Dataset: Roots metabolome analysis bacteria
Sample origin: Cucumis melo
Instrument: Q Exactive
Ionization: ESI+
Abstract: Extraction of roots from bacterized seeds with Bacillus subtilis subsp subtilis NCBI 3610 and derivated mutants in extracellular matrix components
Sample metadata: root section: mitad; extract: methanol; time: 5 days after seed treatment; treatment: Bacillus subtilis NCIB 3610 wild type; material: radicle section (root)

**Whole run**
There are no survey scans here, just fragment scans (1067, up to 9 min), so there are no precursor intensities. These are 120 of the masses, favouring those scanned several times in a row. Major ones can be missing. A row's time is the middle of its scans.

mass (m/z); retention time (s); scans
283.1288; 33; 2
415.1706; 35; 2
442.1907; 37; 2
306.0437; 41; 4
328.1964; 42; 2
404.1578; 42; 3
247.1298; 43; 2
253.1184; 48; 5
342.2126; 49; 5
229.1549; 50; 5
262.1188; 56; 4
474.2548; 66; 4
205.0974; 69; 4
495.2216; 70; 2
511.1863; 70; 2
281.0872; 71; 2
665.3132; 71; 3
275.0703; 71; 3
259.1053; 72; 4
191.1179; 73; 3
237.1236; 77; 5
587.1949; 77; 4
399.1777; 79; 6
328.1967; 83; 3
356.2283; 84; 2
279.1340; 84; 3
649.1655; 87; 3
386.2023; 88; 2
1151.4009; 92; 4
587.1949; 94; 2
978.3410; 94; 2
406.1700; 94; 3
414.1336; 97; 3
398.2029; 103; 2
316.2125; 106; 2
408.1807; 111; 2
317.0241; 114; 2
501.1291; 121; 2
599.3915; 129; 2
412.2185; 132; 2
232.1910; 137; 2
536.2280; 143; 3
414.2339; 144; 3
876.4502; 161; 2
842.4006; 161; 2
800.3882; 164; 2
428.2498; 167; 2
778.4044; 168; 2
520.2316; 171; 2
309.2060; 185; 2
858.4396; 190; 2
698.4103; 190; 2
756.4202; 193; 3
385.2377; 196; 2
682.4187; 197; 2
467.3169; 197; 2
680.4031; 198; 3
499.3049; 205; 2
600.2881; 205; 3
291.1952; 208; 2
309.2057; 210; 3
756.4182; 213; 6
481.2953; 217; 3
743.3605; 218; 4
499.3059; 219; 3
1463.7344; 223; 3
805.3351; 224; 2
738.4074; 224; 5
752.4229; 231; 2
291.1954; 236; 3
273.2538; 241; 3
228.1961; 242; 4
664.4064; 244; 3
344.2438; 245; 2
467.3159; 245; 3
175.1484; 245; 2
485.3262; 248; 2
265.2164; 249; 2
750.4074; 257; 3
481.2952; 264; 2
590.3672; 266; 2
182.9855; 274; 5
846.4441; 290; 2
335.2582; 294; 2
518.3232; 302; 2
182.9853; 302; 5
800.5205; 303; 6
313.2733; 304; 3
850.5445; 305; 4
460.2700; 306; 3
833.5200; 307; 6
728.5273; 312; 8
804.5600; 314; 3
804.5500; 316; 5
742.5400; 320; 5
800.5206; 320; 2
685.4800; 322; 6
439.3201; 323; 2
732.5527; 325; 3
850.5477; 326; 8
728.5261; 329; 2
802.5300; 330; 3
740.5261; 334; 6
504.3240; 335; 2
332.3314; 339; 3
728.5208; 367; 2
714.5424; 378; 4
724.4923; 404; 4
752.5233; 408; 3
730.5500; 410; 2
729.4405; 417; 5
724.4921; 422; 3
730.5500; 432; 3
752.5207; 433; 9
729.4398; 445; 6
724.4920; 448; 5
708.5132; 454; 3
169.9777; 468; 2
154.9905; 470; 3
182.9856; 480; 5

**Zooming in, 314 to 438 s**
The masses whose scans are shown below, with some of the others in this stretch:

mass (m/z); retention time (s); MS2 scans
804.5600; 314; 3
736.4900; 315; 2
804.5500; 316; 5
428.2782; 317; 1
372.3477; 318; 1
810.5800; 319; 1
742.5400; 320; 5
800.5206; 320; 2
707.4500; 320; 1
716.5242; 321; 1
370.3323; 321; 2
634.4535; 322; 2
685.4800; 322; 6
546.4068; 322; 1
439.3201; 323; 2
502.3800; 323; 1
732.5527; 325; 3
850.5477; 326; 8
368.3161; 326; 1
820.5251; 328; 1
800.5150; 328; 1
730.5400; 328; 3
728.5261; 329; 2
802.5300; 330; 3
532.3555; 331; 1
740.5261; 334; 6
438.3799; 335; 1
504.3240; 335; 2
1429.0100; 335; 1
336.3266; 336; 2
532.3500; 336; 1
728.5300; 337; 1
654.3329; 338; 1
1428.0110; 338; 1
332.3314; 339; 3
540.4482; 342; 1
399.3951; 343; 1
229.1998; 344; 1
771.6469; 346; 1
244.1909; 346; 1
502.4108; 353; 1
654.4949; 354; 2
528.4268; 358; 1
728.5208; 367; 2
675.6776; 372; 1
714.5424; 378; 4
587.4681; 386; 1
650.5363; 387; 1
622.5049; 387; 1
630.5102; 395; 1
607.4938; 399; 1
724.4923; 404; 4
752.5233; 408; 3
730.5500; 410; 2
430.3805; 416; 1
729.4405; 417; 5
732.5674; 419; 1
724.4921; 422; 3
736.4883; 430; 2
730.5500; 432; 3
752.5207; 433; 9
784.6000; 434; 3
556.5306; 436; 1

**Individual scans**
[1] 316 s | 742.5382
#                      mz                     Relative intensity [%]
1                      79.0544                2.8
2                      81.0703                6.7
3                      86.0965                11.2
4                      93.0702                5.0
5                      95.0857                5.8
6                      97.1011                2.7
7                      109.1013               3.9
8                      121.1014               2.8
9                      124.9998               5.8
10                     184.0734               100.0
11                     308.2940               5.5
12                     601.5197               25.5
Composition C41H77NO8P+; not identified further. Confidence 1.00.
Peak formulas, by exact mass: m/z 601.5197 C39H69O4+; m/z 308.2940 C20H38NO+; m/z 184.0734 C5H15NO4P+; m/z 124.9998 C2H6O4P+; m/z 95.0857 C7H11+; m/z 93.0702 C7H9+; m/z 86.0965 C5H12N+; m/z 81.0703 C6H9+

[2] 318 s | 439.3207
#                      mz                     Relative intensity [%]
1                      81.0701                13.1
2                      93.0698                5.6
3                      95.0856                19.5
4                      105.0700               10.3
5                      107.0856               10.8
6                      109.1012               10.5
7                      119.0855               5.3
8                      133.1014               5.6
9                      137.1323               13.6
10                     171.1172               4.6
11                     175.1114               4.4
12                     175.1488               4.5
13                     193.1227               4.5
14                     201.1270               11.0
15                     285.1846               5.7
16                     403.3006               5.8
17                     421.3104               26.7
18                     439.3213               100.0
Composition C29H43O3+; not identified further. Confidence 1.00.
Peak formulas, by exact mass: m/z 439.3213 C29H43O3+ precursor; m/z 421.3104 C29H41O2+ loss of H2O; m/z 403.3006 C29H39O+ loss of 2 H2O; m/z 285.1846 C19H25O2+; m/z 201.1270 C14H17O+; m/z 193.1227 C12H17O2+; m/z 175.1488 C13H19+; m/z 175.1114 C12H15O+; m/z 171.1172 C13H15+; m/z 137.1323 C10H17+; m/z 133.1014 C10H13+; m/z 119.0855 C9H11+; m/z 109.1012 C8H13+; m/z 107.0856 C8H11+; m/z 105.0700 C8H9+; m/z 95.0856 C7H11+; m/z 93.0698 C7H9+; m/z 81.0701 C6H9+

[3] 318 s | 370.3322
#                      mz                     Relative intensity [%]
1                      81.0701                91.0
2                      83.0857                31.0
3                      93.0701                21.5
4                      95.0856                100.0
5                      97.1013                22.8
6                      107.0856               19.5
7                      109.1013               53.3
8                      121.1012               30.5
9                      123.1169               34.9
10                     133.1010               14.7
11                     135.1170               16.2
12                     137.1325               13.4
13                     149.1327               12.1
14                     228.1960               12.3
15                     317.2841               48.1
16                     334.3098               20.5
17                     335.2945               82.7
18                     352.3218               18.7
Ion C22H44NO3+, likely [M+H]+ of C22H43NO3; structure open. Confidence 0.80.
Peak formulas, by exact mass: m/z 352.3218 C22H42NO2+ loss of H2O; m/z 335.2945 C22H39O2+ loss of H2O + NH3; m/z 334.3098 C22H40NO+ loss of 2 H2O; m/z 317.2841 C22H37O+ loss of 2 H2O + NH3; m/z 228.1960 C13H26NO2+; m/z 149.1327 C11H17+; m/z 137.1325 C10H17+; m/z 135.1170 C10H15+; m/z 133.1010 C10H13+; m/z 123.1169 C9H15+; m/z 121.1012 C9H13+; m/z 109.1013 C8H13+; m/z 107.0856 C8H11+; m/z 97.1013 C7H13+; m/z 95.0856 C7H11+; m/z 93.0701 C7H9+; m/z 83.0857 C6H11+; m/z 81.0701 C6H9+

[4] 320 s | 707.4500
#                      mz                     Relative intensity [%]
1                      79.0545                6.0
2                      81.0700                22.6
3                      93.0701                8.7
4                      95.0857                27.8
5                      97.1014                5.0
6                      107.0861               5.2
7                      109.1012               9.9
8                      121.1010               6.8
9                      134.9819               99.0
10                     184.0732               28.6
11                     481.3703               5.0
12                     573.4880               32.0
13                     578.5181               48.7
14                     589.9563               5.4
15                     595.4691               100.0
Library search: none. Formula: undetermined. Low-mass fragments fit 121.1010 C9H13+, 109.1012 C8H13+, 107.0861 C8H11+, 95.0857 C7H11+, 93.0701 C7H9+, 81.0700 C6H9+, 79.0545 C6H7+.

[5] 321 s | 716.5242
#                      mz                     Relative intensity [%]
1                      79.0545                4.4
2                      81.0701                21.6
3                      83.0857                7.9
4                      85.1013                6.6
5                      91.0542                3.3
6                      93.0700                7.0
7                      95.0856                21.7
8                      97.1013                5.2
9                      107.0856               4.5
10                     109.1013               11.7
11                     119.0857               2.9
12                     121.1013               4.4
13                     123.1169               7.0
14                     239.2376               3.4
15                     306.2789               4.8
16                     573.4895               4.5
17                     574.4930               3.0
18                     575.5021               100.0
phosphatidylethanolamine; PE 34:2; C39H74NO8P; [M+H]+.
Peak formulas, by exact mass: m/z 575.5021 C37H67O4+; m/z 573.4895 C37H65O4+; m/z 306.2789 C20H36NO+; m/z 123.1169 C9H15+; m/z 121.1013 C9H13+; m/z 109.1013 C8H13+; m/z 107.0856 C8H11+; m/z 97.1013 C7H13+; m/z 95.0856 C7H11+; m/z 93.0700 C7H9+; m/z 85.1013 C6H13+; m/z 83.0857 C6H11+; m/z 81.0701 C6H9+; m/z 79.0545 C6H7+

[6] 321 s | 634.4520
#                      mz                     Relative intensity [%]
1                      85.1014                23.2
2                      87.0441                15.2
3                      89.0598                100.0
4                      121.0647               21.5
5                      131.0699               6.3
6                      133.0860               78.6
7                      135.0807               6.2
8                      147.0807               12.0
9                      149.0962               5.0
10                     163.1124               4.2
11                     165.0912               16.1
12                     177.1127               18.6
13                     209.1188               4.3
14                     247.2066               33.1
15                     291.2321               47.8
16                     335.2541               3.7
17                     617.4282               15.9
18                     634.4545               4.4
C33H60O10, seen as [M+NH4]+. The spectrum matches Nonoxynol-9, CCCCCCCCCc1ccc(OCCOCCOCCOCCOCCOCCOCCOCCOCCO)cc1 (MSI level 2).
Peak formulas, by exact mass: m/z 634.4545 C33H64NO10+ precursor; m/z 617.4282 C33H61O10+ loss of NH3; m/z 291.2321 C19H31O2+ from *CCOCCOc1ccc(CCCCCCCCC)cc1; m/z 247.2066 C17H27O+ from *CCOc1ccc(CCCCCCCCC)cc1; m/z 177.1127 C8H17O4+ from *CCOCCOCCOCCO; m/z 165.0912 C10H13O2+; m/z 163.1124 C11H15O+; m/z 149.0962 C10H13O+; m/z 147.0807 C10H11O+; m/z 135.0807 C9H11O+; m/z 133.0860 C6H13O3+ from *CCOCCOCCO; m/z 131.0699 C6H11O3+; m/z 121.0647 C8H9O+; m/z 89.0598 C4H9O2+ from *CCOCCO; m/z 87.0441 C4H7O2+; m/z 85.1014 C6H13+ from *CCCCCC

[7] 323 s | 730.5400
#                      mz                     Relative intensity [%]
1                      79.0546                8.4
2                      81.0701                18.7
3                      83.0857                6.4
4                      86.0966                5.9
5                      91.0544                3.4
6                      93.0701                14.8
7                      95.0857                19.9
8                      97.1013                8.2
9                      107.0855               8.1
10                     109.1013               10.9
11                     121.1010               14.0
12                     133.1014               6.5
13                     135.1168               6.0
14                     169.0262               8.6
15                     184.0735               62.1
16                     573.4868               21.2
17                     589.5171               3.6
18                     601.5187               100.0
Composition C40H77NO8P+; not identified further. Confidence 0.95. Class: Glycerophospholipids.
Peak formulas, by exact mass: m/z 601.5187 C39H69O4+; m/z 573.4868 C37H65O4+; m/z 184.0735 C5H15NO4P+; m/z 169.0262 C4H10O5P+; m/z 135.1168 C10H15+; m/z 133.1014 C10H13+; m/z 121.1010 C9H13+; m/z 109.1013 C8H13+; m/z 107.0855 C8H11+; m/z 97.1013 C7H13+; m/z 95.0857 C7H11+; m/z 93.0701 C7H9+; m/z 86.0966 C5H12N+; m/z 83.0857 C6H11+; m/z 81.0701 C6H9+; m/z 79.0546 C6H7+

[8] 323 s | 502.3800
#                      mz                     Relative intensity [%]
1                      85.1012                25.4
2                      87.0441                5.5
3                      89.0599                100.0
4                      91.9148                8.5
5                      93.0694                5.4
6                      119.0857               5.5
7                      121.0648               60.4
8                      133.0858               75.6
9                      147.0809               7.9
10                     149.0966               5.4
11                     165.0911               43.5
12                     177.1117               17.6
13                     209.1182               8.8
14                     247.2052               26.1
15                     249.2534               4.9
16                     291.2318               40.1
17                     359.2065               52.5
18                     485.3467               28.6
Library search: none. Formula: undetermined. Low-mass fragments fit 149.0966 C10H13O+, 121.0648 C8H9O+, 119.0857 C9H11+, 93.0694 C7H9+, 89.0599 C4H9O2+, 87.0441 C4H7O2+, 85.1012 C6H13+.

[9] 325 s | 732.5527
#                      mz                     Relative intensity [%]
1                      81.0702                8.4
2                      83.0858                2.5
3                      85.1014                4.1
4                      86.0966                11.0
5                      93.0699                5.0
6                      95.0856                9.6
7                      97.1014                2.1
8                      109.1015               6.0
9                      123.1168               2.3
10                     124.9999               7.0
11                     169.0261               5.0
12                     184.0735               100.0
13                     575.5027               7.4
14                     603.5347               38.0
Precursor ion composition C40H79NO8P+; no structure assigned.
Peak formulas, by exact mass: m/z 603.5347 C39H71O4+; m/z 575.5027 C37H67O4+; m/z 184.0735 C5H15NO4P+; m/z 169.0261 C4H10O5P+; m/z 124.9999 C2H6O4P+; m/z 109.1015 C8H13+; m/z 95.0856 C7H11+; m/z 93.0699 C7H9+; m/z 86.0966 C5H12N+; m/z 85.1014 C6H13+; m/z 81.0702 C6H9+

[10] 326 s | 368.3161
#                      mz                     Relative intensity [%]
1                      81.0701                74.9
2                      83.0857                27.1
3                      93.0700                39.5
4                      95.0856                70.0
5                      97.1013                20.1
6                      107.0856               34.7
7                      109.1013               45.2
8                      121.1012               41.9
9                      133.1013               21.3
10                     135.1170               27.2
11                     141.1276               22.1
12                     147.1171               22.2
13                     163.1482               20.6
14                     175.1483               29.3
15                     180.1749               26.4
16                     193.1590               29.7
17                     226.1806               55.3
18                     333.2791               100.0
Ion C22H42NO3+, likely [M+H]+ of C22H41NO3; structure open. Confidence 0.74.
Peak formulas, by exact mass: m/z 333.2791 C22H37O2+ loss of H2O + NH3; m/z 226.1806 C13H24NO2+; m/z 193.1590 C13H21O+; m/z 180.1749 C12H22N+; m/z 175.1483 C13H19+; m/z 163.1482 C12H19+; m/z 147.1171 C11H15+; m/z 141.1276 C9H17O+; m/z 135.1170 C10H15+; m/z 133.1013 C10H13+; m/z 121.1012 C9H13+; m/z 109.1013 C8H13+; m/z 107.0856 C8H11+; m/z 97.1013 C7H13+; m/z 95.0856 C7H11+; m/z 93.0700 C7H9+; m/z 83.0857 C6H11+; m/z 81.0701 C6H9+

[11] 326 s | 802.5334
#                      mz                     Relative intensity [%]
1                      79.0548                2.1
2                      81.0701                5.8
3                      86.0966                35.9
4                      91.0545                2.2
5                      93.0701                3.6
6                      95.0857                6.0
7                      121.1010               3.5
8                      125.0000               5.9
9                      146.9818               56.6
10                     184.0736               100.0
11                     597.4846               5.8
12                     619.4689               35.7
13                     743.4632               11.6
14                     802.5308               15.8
Composition C44H78NNaO8P+; not identified further. Confidence 0.94.
Peak formulas, by exact mass: m/z 802.5308 C44H78NNaO8P+ precursor; m/z 743.4632 C41H69NaO8P+ loss of C3H9N; m/z 146.9818 C2H5NaO4P+; m/z 95.0857 C7H11+; m/z 86.0966 C5H12N+; m/z 81.0701 C6H9+

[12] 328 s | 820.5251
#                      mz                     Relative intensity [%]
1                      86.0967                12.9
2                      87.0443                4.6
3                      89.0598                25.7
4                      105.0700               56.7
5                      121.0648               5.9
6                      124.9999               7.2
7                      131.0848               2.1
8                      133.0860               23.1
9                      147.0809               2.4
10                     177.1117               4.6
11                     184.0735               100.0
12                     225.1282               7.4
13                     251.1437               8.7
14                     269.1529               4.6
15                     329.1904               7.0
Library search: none. Formula: undetermined. Low-mass fragments fit 133.0860 C6H13O3+, 121.0648 C8H9O+, 105.0700 C8H9+, 89.0598 C4H9O2+, 86.0967 C5H12N+.

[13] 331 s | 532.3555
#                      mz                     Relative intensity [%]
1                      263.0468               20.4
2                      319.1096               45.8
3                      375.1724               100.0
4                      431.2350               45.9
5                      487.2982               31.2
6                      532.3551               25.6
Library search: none. Candidate ion formulas, none certain: C31H51NO4P+, score 0.37. Precursor loses C2H7N to 487.2982.

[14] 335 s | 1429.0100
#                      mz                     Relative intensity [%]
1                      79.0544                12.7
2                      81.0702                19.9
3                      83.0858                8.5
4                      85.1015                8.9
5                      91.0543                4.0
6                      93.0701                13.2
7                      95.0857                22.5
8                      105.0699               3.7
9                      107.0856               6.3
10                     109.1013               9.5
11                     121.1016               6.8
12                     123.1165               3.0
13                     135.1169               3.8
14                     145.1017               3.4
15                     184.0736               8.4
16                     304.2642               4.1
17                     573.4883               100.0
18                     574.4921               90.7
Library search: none. Formula: undetermined. Low-mass fragments fit 121.1016 C9H13+, 109.1013 C8H13+, 107.0856 C8H11+, 95.0857 C7H11+, 93.0701 C7H9+, 85.1015 C6H13+, 83.0858 C6H11+, 81.0702 C6H9+, 79.0544 C6H7+.

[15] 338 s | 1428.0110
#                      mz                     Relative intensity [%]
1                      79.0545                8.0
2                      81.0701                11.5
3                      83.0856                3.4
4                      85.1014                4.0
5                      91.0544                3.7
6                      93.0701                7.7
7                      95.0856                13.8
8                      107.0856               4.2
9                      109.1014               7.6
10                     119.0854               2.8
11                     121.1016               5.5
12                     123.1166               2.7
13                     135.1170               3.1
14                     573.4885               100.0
Composition C78H145N2O16P2+; not identified further. Another ion of the same compound would help confirm this. Some main peaks are unassigned, so the spectrum may be mixed.

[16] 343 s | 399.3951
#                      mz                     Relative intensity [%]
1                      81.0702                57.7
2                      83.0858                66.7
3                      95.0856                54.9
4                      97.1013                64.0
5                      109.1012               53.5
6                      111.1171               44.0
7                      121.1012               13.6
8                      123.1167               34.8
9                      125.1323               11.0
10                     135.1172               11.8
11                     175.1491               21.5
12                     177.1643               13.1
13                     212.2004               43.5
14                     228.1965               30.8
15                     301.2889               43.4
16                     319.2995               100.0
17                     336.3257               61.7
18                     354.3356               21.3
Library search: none. Candidate ion formulas, none certain: C24H51N2O2+, score 0.42. Low-mass fragments fit 135.1172 C10H15+, 125.1323 C9H17+, 123.1167 C9H15+, 121.1012 C9H13+, 111.1171 C8H15+, 109.1012 C8H13+, 97.1013 C7H13+, 95.0856 C7H11+, 83.0858 C6H11+, 81.0702 C6H9+.

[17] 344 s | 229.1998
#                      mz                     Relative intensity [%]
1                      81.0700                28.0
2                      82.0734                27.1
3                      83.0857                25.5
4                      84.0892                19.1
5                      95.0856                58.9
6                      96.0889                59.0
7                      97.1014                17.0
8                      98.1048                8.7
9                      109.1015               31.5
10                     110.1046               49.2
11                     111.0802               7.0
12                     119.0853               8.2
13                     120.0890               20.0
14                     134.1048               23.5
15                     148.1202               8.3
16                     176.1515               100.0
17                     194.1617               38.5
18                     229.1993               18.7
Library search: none. Formula: undetermined. Precursor loses H2O + NH3 to 194.1617. Low-mass fragments fit 97.1014 C7H13+, 83.0857 C6H11+.

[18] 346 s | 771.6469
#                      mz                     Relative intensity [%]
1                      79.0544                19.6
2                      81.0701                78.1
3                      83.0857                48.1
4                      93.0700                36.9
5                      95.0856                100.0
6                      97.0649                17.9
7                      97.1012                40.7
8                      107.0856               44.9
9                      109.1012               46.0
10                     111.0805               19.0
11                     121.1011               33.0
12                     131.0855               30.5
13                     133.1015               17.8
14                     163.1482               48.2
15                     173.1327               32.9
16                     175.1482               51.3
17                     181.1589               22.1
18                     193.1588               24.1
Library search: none. Formula: undetermined. Low-mass fragments fit 173.1327 C13H17+, 163.1482 C12H19+, 133.1015 C10H13+, 131.0855 C10H11+, 121.1011 C9H13+, 111.0805 C7H11O+, 109.1012 C8H13+, 107.0856 C8H11+, 97.1012 C7H13+, 97.0649 C6H9O+, 95.0856 C7H11+, 93.0700 C7H9+, 83.0857 C6H11+, 81.0701 C6H9+, 79.0544 C6H7+.

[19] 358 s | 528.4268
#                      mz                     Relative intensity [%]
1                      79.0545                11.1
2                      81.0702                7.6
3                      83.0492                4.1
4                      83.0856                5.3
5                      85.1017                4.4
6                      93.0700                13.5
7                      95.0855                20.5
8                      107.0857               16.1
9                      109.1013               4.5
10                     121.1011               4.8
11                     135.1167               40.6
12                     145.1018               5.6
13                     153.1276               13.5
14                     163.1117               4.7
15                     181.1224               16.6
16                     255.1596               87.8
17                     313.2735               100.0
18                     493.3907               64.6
Composition C30H58NO6+; not identified further. Confidence 0.99.
Peak formulas, by exact mass: m/z 493.3907 C30H53O5+ loss of H2O + NH3; m/z 313.2735 C19H37O3+; m/z 255.1596 C14H23O4+; m/z 181.1224 C11H17O2+; m/z 163.1117 C11H15O+; m/z 153.1276 C10H17O+; m/z 145.1018 C11H13+; m/z 135.1167 C10H15+; m/z 121.1011 C9H13+; m/z 109.1013 C8H13+; m/z 107.0857 C8H11+; m/z 95.0855 C7H11+; m/z 93.0700 C7H9+; m/z 85.1017 C6H13+; m/z 83.0856 C6H11+; m/z 83.0492 C5H7O+; m/z 81.0702 C6H9+; m/z 79.0545 C6H7+

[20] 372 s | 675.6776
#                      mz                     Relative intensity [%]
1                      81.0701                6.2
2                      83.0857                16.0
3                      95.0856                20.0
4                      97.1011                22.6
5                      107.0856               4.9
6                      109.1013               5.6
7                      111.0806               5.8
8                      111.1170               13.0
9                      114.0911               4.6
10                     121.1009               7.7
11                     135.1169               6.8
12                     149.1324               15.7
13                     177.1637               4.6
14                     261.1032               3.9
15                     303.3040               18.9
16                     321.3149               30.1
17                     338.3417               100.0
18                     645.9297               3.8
A weak lead: FA 22:1 amide, C22H43NO, [2M+H]+. Another ion of the same compound would help confirm this. Confidence 0.87.
Peak formulas, by exact mass: m/z 338.3417 C22H44NO+; m/z 321.3149 C22H41O+; m/z 303.3040 C22H39+; m/z 177.1637 C13H21+; m/z 149.1324 C11H17+; m/z 135.1169 C10H15+; m/z 121.1009 C9H13+; m/z 114.0911 C6H12NO+; m/z 111.1170 C8H15+; m/z 111.0806 C7H11O+; m/z 109.1013 C8H13+; m/z 107.0856 C8H11+; m/z 97.1011 C7H13+; m/z 95.0856 C7H11+; m/z 83.0857 C6H11+; m/z 81.0701 C6H9+

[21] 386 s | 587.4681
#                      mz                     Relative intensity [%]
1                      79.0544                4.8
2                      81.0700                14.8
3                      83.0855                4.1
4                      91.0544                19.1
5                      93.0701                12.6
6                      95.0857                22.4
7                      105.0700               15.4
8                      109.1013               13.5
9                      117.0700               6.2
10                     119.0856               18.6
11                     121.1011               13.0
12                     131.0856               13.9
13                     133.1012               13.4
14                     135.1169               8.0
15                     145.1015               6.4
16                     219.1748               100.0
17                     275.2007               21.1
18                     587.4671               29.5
Ion formula probably C37H63O5+. Another ion of the same compound would help confirm this. Confidence 0.76.
Peak formulas, by exact mass: m/z 587.4671 C37H63O5+ precursor; m/z 275.2007 C18H27O2+; m/z 219.1748 C15H23O+; m/z 145.1015 C11H13+; m/z 135.1169 C10H15+; m/z 133.1012 C10H13+; m/z 131.0856 C10H11+; m/z 121.1011 C9H13+; m/z 119.0856 C9H11+; m/z 117.0700 C9H9+; m/z 109.1013 C8H13+; m/z 105.0700 C8H9+; m/z 95.0857 C7H11+; m/z 93.0701 C7H9+; m/z 91.0544 C7H7+; m/z 83.0855 C6H11+; m/z 81.0700 C6H9+; m/z 79.0544 C6H7+

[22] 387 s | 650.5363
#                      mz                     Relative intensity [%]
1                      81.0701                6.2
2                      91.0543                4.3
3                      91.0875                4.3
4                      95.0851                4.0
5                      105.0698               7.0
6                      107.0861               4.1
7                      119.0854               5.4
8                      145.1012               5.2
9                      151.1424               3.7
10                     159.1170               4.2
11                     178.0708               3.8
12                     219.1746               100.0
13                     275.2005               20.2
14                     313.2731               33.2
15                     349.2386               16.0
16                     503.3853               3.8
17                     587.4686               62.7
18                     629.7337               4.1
Ion formula probably C39H72NO6+.
Peak formulas, by exact mass: m/z 587.4686 C37H63O5+; m/z 349.2386 C21H33O4+; m/z 313.2731 C19H37O3+; m/z 275.2005 C18H27O2+; m/z 219.1746 C15H23O+; m/z 159.1170 C12H15+; m/z 145.1012 C11H13+; m/z 119.0854 C9H11+; m/z 107.0861 C8H11+; m/z 105.0698 C8H9+; m/z 95.0851 C7H11+; m/z 91.0543 C7H7+; m/z 81.0701 C6H9+

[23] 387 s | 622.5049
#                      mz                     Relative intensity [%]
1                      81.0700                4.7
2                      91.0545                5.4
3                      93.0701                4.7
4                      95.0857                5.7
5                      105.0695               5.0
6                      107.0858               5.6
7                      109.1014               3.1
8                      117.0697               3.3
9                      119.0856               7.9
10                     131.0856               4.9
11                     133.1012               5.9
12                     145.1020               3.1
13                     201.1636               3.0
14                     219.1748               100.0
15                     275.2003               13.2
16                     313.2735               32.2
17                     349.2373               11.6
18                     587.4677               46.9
Ion formula probably C37H68NO6+.
Peak formulas, by exact mass: m/z 587.4677 C37H63O5+ loss of H2O + NH3; m/z 349.2373 C21H33O4+; m/z 313.2735 C19H37O3+; m/z 275.2003 C18H27O2+; m/z 219.1748 C15H23O+; m/z 133.1012 C10H13+; m/z 131.0856 C10H11+; m/z 119.0856 C9H11+; m/z 107.0858 C8H11+; m/z 105.0695 C8H9+; m/z 95.0857 C7H11+; m/z 93.0701 C7H9+; m/z 91.0545 C7H7+; m/z 81.0700 C6H9+

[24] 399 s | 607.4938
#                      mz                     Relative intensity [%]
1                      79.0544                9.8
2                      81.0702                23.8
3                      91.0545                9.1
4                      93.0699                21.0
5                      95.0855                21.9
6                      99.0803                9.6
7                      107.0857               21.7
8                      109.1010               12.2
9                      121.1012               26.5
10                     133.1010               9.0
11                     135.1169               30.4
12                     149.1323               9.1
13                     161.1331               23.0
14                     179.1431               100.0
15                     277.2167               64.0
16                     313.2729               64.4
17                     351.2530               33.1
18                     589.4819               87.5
Ion formula probably C37H67O6+.
Peak formulas, by exact mass: m/z 589.4819 C37H65O5+ loss of H2O; m/z 351.2530 C21H35O4+; m/z 313.2729 C19H37O3+; m/z 277.2167 C18H29O2+; m/z 179.1431 C12H19O+; m/z 161.1331 C12H17+; m/z 149.1323 C11H17+; m/z 135.1169 C10H15+; m/z 133.1010 C10H13+; m/z 121.1012 C9H13+; m/z 109.1010 C8H13+; m/z 107.0857 C8H11+; m/z 99.0803 C6H11O+; m/z 95.0855 C7H11+; m/z 93.0699 C7H9+; m/z 91.0545 C7H7+; m/z 81.0702 C6H9+; m/z 79.0544 C6H7+

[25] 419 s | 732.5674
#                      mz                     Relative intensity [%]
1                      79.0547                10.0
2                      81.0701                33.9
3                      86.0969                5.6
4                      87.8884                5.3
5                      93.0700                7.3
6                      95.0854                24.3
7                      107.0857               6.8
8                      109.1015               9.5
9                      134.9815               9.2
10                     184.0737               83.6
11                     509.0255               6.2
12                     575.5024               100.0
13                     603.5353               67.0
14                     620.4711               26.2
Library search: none. Formula: undetermined. Low-mass fragments fit 109.1015 C8H13+, 107.0857 C8H11+, 95.0854 C7H11+, 93.0700 C7H9+, 86.0969 C5H12N+, 81.0701 C6H9+, 79.0547 C6H7+.

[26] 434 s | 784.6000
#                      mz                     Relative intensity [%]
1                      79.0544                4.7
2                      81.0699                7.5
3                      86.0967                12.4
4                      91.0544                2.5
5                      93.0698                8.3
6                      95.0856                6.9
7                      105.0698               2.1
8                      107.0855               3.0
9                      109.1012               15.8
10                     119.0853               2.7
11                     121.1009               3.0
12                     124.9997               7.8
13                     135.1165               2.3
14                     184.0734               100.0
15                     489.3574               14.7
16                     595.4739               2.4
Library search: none. Formula: undetermined. Low-mass fragments fit 109.1012 C8H13+, 95.0856 C7H11+, 93.0698 C7H9+, 86.0967 C5H12N+, 81.0699 C6H9+.

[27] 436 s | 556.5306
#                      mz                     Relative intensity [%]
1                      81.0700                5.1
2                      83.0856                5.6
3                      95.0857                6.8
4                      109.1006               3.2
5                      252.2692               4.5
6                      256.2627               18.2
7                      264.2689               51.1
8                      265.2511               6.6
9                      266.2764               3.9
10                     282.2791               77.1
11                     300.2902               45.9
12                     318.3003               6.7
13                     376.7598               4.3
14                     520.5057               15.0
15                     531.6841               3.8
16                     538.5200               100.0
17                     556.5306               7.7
Likely the lipid Cer 34:0;O3 (C34H69NO4, [M+H]+). Confidence 0.78.
Peak formulas, by exact mass: m/z 556.5306 C34H70NO4+ precursor; m/z 538.5200 C34H68NO3+ loss of H2O; m/z 318.3003 C18H40NO3+; m/z 300.2902 C18H38NO2+; m/z 282.2791 C18H36NO+; m/z 264.2689 C18H34N+; m/z 256.2627 C16H34NO+; m/z 252.2692 C17H34N+; m/z 95.0857 C7H11+; m/z 83.0856 C6H11+; m/z 81.0700 C6H9+

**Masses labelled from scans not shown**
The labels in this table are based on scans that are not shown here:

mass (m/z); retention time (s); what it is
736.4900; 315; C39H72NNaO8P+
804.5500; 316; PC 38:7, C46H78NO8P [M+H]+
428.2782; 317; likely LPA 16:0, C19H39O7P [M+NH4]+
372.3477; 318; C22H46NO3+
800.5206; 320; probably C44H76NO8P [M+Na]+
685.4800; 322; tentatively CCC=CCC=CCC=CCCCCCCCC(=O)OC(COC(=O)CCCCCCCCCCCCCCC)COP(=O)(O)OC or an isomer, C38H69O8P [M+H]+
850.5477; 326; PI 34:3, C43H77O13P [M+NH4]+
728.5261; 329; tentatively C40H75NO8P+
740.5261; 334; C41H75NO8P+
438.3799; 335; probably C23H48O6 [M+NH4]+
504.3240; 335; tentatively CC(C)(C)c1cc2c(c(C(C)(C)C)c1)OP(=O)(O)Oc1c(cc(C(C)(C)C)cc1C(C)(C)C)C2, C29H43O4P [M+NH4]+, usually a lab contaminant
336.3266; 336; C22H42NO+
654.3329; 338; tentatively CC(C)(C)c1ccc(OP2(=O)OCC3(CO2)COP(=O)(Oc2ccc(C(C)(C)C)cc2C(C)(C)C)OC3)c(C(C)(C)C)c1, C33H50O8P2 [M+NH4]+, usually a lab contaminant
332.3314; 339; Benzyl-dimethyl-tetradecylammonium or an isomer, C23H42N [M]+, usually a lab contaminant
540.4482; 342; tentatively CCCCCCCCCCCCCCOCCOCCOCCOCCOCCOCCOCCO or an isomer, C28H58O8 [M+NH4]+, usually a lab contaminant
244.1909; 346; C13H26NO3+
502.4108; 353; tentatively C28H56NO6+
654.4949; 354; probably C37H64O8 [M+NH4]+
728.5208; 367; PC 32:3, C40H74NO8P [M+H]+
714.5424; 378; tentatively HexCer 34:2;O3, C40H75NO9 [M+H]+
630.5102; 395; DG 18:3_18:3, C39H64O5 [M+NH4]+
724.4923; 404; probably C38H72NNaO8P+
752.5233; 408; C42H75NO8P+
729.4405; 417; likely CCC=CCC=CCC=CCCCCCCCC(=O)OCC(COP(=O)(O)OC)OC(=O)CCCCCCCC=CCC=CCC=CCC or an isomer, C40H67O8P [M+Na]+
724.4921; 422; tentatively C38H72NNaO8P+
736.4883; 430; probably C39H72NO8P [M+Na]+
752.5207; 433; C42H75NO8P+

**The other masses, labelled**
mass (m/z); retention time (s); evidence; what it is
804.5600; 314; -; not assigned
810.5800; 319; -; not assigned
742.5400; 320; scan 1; C41H77NO8P+
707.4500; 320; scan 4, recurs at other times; not assigned (perhaps background, or a peak's tail)
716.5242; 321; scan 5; PE 34:2, C39H74NO8P [M+H]+
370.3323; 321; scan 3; probably C22H43NO3 [M+H]+
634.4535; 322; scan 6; putatively Nonoxynol-9, C33H60O10 [M+NH4]+, usually a lab contaminant
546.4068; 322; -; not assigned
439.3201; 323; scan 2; C29H43O3+
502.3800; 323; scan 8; not assigned
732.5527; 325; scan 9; C40H79NO8P+
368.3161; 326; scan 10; probably C22H41NO3 [M+H]+
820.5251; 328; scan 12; not assigned
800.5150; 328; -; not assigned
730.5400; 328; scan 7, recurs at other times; C40H77NO8P+ (perhaps background, or a peak's tail)
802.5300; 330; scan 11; C44H78NNaO8P+
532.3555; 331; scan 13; not assigned
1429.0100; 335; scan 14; not assigned
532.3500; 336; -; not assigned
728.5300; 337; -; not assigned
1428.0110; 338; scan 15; probably C78H145N2O16P2+ (the spectrum may be mixed)
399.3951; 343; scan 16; not assigned
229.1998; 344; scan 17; not assigned
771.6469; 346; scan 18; not assigned
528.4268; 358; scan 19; C30H58NO6+
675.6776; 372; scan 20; tentatively FA 22:1 amide, C22H43NO [2M+H]+, usually a lab contaminant
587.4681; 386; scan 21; tentatively C37H63O5+
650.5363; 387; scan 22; tentatively C39H72NO6+
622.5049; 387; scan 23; tentatively C37H68NO6+
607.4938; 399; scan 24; tentatively C37H67O6+
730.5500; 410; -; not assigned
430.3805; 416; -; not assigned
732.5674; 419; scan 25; not assigned
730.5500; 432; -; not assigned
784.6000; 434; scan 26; not assigned
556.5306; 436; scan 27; likely Cer 34:0;O3, C34H69NO4 [M+H]+